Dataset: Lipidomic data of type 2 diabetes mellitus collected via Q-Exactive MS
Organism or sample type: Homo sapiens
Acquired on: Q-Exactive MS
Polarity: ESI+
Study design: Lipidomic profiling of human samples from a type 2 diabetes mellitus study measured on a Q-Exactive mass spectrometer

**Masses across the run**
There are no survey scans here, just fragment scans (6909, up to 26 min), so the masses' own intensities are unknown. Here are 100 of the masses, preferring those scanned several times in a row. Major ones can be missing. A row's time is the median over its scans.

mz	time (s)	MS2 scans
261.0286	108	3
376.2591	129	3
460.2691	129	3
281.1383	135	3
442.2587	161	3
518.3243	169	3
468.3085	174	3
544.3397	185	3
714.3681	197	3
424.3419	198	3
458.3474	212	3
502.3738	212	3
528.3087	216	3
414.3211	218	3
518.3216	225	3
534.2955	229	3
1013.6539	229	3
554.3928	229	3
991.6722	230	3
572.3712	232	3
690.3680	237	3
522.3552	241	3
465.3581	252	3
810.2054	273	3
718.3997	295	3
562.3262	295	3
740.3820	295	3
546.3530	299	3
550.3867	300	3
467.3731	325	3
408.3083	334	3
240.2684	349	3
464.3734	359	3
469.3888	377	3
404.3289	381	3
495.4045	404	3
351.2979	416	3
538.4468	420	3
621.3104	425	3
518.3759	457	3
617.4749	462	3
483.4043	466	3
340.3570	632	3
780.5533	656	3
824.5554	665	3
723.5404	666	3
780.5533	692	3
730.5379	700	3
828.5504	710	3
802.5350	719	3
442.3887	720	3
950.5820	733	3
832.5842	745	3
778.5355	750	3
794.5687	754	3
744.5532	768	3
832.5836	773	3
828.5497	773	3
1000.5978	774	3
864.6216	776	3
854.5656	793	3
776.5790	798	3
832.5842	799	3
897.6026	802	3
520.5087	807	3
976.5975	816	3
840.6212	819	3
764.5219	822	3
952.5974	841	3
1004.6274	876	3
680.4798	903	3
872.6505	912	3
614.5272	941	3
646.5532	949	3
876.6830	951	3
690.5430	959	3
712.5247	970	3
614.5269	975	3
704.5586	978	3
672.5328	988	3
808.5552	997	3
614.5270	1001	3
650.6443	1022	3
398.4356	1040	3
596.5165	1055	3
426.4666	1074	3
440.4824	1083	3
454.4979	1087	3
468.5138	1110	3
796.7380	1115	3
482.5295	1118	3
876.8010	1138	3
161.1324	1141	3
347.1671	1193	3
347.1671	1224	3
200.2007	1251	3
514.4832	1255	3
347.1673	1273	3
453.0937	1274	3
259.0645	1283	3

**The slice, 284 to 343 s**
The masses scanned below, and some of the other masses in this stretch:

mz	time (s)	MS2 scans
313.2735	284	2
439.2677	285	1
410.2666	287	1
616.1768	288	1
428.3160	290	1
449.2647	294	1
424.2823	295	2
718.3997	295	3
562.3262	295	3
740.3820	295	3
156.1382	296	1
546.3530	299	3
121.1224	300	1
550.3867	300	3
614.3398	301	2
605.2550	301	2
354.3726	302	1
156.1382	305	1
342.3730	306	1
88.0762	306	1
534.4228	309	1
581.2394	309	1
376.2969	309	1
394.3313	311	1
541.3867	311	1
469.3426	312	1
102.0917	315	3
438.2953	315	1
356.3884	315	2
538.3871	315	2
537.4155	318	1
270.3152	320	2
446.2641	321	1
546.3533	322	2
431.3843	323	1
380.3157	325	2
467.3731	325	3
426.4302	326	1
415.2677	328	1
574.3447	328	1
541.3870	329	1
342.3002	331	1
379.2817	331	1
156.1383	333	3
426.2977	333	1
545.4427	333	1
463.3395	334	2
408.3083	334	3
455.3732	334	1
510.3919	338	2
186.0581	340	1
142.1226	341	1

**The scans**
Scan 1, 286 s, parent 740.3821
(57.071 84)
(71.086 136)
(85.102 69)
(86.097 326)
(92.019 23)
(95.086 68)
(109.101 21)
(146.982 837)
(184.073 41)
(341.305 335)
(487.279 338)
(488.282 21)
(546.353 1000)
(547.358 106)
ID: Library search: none. No formula scored well. Fragments with one fitting formula: 95.086 C7H11+, 86.097 C5H12N+, 85.102 C6H13+, 71.086 C5H11+.

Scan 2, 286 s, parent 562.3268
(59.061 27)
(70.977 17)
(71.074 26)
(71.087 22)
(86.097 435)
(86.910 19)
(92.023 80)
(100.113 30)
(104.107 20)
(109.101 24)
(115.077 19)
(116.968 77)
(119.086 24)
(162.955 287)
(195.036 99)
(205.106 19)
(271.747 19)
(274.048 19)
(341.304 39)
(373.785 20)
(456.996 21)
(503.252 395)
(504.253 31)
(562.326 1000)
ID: Probably LPC 18:0, C26H54NO7P, as [M+K]+. Confidence 0.76.
Peaks:
m/z 562.326 C26H54KNO7P+ precursor
m/z 162.955 C2H5KO4P+
m/z 119.086 C9H11+
m/z 109.101 C8H13+
m/z 104.107 C5H14NO+
m/z 100.113 C6H14N+
m/z 86.097 C5H12N+
m/z 71.087 C5H11+

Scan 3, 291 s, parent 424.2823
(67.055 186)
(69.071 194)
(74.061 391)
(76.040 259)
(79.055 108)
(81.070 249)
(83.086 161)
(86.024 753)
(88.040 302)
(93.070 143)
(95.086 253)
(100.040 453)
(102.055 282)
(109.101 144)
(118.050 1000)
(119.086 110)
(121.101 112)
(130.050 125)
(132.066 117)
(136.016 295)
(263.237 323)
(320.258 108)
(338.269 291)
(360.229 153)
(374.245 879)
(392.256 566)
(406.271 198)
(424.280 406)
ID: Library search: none. No formula scored well. Fragments with one fitting formula: 132.066 C5H10NO3+, 130.050 C5H8NO3+, 121.101 C9H13+, 119.086 C9H11+, 118.050 C4H8NO3+, 109.101 C8H13+, 102.055 C4H8NO2+, 100.040 C4H6NO2+, 95.086 C7H11+, 93.070 C7H9+, 88.040 C3H6NO2+, 86.024 C3H4NO2+, 83.086 C6H11+, 81.070 C6H9+, 79.055 C6H7+, 76.040 C2H6NO2+, 74.061 C3H8NO+, 69.071 C5H9+, 67.055 C5H7+.

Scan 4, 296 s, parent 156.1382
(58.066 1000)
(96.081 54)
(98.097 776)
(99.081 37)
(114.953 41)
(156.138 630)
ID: Tentatively Triacetonamine, CC1(C)CC(=O)CC(C)(C)N1 (C9H17NO, [M+H]+). Confidence 0.66.
Peaks:
m/z 156.138 C9H18NO+ precursor
m/z 98.097 C6H12N+ (C3H6O lost)
m/z 96.081 C6H10N+ (C3H8O lost)
m/z 58.066 C3H8N+ (C6H10O lost)
Possible structures for C9H17NO [M+H]+ (probability):
Triacetonamine, CC1(C)CC(=O)CC(C)(C)N1 (66%)
none of these (34%)

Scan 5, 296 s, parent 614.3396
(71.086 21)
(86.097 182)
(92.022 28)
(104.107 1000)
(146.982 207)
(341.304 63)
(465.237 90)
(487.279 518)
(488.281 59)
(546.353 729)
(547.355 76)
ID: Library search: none. No formula scored well. Fragments with one fitting formula: 104.107 C5H14NO+, 86.097 C5H12N+. Often a marker: 104.107 (choline), 86.097 (leucine or isoleucine immonium); isomers are possible.

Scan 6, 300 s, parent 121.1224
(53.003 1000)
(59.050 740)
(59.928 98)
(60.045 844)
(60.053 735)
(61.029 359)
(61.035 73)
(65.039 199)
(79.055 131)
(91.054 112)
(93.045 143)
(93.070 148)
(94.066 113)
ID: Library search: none. No formula scored well.

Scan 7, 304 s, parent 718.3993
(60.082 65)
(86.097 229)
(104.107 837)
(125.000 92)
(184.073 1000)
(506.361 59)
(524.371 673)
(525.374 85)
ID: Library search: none. No formula scored well. Fragments with one fitting formula: 104.107 C5H14NO+, 86.097 C5H12N+. Often a marker: 104.107 (choline); isomers are possible.

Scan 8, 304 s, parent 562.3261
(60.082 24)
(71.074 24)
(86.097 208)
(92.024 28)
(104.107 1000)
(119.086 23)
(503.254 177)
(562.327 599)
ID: A weak lead: LPC 18:0, C26H54NO7P, [M+K]+. Confidence 0.56.
Peaks:
m/z 562.327 C26H54KNO7P+ precursor
m/z 503.254 C23H45KO7P+ (C3H9N lost)
m/z 104.107 C5H14NO+
m/z 86.097 C5H12N+

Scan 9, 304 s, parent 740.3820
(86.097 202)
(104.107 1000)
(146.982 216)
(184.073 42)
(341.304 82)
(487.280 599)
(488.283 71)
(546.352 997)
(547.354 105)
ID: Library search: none. No formula scored well. Fragments with one fitting formula: 104.107 C5H14NO+, 86.097 C5H12N+. Often a marker: 104.107 (choline); isomers are possible.

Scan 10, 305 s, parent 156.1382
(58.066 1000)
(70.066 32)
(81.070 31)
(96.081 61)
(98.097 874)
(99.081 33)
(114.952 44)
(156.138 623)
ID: Tentatively Triacetonamine, CC1(C)CC(=O)CC(C)(C)N1 (C9H17NO, [M+H]+). Confidence 0.66.
Peaks:
m/z 156.138 C9H18NO+ precursor
m/z 98.097 C6H12N+ (C3H6O lost)
m/z 96.081 C6H10N+ (C3H8O lost)
m/z 58.066 C3H8N+ (C6H10O lost)
Possible structures for C9H17NO [M+H]+ (probability):
Triacetonamine, CC1(C)CC(=O)CC(C)(C)N1 (66%)
none of these (34%)

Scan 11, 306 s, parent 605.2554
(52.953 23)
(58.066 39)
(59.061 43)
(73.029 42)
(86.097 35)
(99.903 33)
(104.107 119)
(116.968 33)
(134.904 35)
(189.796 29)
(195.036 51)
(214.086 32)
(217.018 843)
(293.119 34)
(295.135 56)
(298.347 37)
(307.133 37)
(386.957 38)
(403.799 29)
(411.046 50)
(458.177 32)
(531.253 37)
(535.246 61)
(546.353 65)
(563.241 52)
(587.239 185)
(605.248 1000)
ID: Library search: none. No formula scored well. Fragments with one fitting formula: 104.107 C5H14NO+, 59.061 C2H7N2+.

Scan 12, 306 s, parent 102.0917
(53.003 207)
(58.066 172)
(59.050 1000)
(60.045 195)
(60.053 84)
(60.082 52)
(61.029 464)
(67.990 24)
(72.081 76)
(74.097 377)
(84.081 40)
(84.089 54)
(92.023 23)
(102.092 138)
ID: Best ion formula, uncertain: C5H12NO+. Confidence 0.90.
Peaks:
m/z 102.092 C5H12NO+ precursor
m/z 84.081 C5H10N+ (H2O lost)
m/z 74.097 C4H12N+ (CO lost)
m/z 72.081 C4H10N+ (CH2O lost)
m/z 60.082 C3H10N+ (C2H2O lost)
m/z 60.045 C2H6NO+ (C3H6 lost)
m/z 59.050 C3H7O+ (C2H5N lost)
m/z 58.066 C3H8N+ (C2H4O lost)

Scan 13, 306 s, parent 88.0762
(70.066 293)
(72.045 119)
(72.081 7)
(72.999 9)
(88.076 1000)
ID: Likely formula C4H9NO ([M+H]+, ion C4H10NO+). Confidence 0.83.
Peaks:
m/z 88.076 C4H10NO+ precursor
m/z 72.045 C3H6NO+ (CH4 lost)
m/z 70.066 C4H8N+ (H2O lost)

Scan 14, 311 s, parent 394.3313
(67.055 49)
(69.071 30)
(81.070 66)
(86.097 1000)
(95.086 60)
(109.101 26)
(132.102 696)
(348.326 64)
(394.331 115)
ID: C24H43NO3, seen as [M+H]+: FA 18:2 amide of leucine. Compound class: N-acyl amide.
Peaks:
m/z 394.331 C24H44NO3+ precursor
m/z 132.102 C6H14NO2+
m/z 109.101 C8H13+
m/z 95.086 C7H11+
m/z 86.097 C5H12N+
m/z 81.070 C6H9+
m/z 69.071 C5H9+
m/z 67.055 C5H7+

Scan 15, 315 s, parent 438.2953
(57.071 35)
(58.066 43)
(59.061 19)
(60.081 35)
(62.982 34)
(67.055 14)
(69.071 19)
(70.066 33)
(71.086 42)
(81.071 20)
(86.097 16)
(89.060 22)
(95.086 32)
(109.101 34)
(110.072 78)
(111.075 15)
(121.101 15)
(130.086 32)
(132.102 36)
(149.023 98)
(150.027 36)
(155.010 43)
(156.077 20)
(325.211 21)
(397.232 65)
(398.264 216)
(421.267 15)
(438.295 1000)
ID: Elutes with scan 14, and together they fit one molecule, C24H43NO3, as [M+H]+ there and [M+2Na-H]+ here. Without that clue: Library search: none. No formula scored well. Fragments with one fitting formula: 156.077 C6H10N3O2+, 149.023 C8H5O3+, 132.102 C6H14NO2+, 121.101 C9H13+, 110.072 C5H8N3+, 109.101 C8H13+, 95.086 C7H11+, 89.060 C4H9O2+, 86.097 C5H12N+, 81.071 C6H9+, 71.086 C5H11+, 70.066 C4H8N+, 69.071 C5H9+, 67.055 C5H7+, 60.081 C3H10N+. Often a marker: 149.023 (phthalate), 110.072 (histidine immonium), 70.066 (proline immonium); isomers are possible.

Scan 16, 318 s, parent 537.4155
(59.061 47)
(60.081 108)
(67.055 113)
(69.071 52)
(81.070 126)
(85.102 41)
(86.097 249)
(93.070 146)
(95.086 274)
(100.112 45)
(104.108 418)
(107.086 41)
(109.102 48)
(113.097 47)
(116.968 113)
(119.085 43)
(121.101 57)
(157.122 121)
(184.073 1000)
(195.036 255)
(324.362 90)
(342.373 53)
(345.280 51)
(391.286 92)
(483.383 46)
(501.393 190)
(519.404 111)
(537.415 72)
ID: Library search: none. No formula scored well. Fragments with one fitting formula: 157.122 C9H17O2+, 121.101 C9H13+, 104.108 C5H14NO+, 95.086 C7H11+, 93.070 C7H9+, 86.097 C5H12N+, 81.070 C6H9+, 69.071 C5H9+, 67.055 C5H7+, 60.081 C3H10N+. Often a marker: 104.108 (choline); isomers are possible.

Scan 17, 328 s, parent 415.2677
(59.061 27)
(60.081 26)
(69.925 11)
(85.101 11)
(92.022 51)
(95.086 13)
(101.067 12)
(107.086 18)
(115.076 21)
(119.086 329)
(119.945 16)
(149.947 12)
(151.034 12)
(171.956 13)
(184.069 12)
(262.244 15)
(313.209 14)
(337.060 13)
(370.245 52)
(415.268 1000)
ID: Best ion formula, uncertain: C26H41P2+.

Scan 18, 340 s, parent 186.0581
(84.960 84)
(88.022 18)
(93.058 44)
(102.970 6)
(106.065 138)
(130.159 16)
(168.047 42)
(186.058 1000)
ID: Best ion formula, uncertain: C8H12NO2S+. Confidence 0.62.
Peaks:
m/z 186.058 C8H12NO2S+ precursor
m/z 168.047 C8H10NOS+ (H2O lost)
m/z 106.065 C7H8N+ (CH4O2S lost)
m/z 93.058 C6H7N+•
m/z 88.022 C3H6NS+ (C5H6O2 lost)

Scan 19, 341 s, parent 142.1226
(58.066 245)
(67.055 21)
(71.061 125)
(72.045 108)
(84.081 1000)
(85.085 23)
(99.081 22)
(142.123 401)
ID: Likely formula C8H15NO ([M+H]+, ion C8H16NO+). Confidence 0.72.
Peaks:
m/z 142.123 C8H16NO+ precursor
m/z 84.081 C5H10N+ (C3H6O lost)
m/z 72.045 C3H6NO+ (C5H10 lost)
m/z 58.066 C3H8N+ (C5H8O lost)

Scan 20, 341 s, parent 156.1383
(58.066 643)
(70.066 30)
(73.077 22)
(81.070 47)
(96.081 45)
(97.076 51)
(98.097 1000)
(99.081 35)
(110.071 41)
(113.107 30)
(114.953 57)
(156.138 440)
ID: Tentatively Triacetonamine, CC1(C)CC(=O)CC(C)(C)N1 (C9H17NO, [M+H]+). Confidence 0.66.
Peaks:
m/z 156.138 C9H18NO+ precursor
m/z 98.097 C6H12N+ (C3H6O lost)
m/z 96.081 C6H10N+ (C3H8O lost)
m/z 81.070 C6H9+ (C3H9NO lost)
m/z 58.066 C3H8N+ (C6H10O lost)
Possible structures for C9H17NO [M+H]+ (probability):
Triacetonamine, CC1(C)CC(=O)CC(C)(C)N1 (66%)
none of these (34%)

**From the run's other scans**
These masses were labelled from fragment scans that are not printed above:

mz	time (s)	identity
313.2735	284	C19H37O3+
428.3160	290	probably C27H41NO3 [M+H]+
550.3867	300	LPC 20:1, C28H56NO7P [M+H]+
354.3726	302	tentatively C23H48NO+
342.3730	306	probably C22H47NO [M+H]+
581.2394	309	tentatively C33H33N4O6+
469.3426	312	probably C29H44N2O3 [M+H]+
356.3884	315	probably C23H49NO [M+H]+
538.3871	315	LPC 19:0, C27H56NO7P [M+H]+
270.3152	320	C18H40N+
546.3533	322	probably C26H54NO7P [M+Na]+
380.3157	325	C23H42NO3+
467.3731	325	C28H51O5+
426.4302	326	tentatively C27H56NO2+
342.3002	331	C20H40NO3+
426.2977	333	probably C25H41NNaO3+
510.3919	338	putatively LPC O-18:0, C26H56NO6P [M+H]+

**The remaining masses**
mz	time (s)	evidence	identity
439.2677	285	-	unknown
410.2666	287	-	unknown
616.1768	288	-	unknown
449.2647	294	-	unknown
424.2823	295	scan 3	unknown
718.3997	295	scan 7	unknown
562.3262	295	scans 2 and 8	likely LPC 18:0, C26H54NO7P [M+K]+
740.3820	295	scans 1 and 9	unknown
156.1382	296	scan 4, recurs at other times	tentatively Triacetonamine, C9H17NO [M+H]+, usually a lab contaminant (perhaps background, or a peak's tail)
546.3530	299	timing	probably [M+Na]+ of the molecule that gives 562.3262 (likely LPC 18:0)
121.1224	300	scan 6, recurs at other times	unknown (perhaps background, or a peak's tail)
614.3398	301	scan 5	unknown
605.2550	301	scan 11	unknown
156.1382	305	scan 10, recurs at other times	tentatively Triacetonamine, C9H17NO [M+H]+, usually a lab contaminant (perhaps background, or a peak's tail)
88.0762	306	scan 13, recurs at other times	probably C4H9NO [M+H]+ (perhaps background, or a peak's tail)
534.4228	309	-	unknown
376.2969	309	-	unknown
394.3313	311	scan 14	putatively FA 18:2 amide of leucine, C24H43NO3 [M+H]+
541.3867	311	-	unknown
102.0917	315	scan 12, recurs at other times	tentatively C5H12NO+ (perhaps background, or a peak's tail)
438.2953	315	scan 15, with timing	probably [M+2Na-H]+ of the molecule that gives 394.3313 (putatively FA 18:2 amide of leucine)
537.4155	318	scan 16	unknown
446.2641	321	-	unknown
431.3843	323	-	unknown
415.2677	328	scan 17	tentatively C26H41P2+
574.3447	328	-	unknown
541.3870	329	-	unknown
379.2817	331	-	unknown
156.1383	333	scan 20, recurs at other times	tentatively Triacetonamine, C9H17NO [M+H]+, usually a lab contaminant (perhaps background, or a peak's tail)
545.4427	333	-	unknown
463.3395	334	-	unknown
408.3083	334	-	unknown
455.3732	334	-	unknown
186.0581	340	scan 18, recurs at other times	tentatively C8H12NO2S+ (perhaps background, or a peak's tail)
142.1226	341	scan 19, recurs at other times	probably C8H15NO [M+H]+ (perhaps background, or a peak's tail)

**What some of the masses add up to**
- At 295 s, 2 masses probably come from one molecule, likely LPC 18:0 (C26H54NO7P): 562.3262 [M+K]+ and 546.3530 [M+Na]+.
- At 311 s, 2 masses probably come from one molecule, putatively FA 18:2 amide of leucine (C24H43NO3): 394.3313 [M+H]+ and 438.2953 [M+2Na-H]+.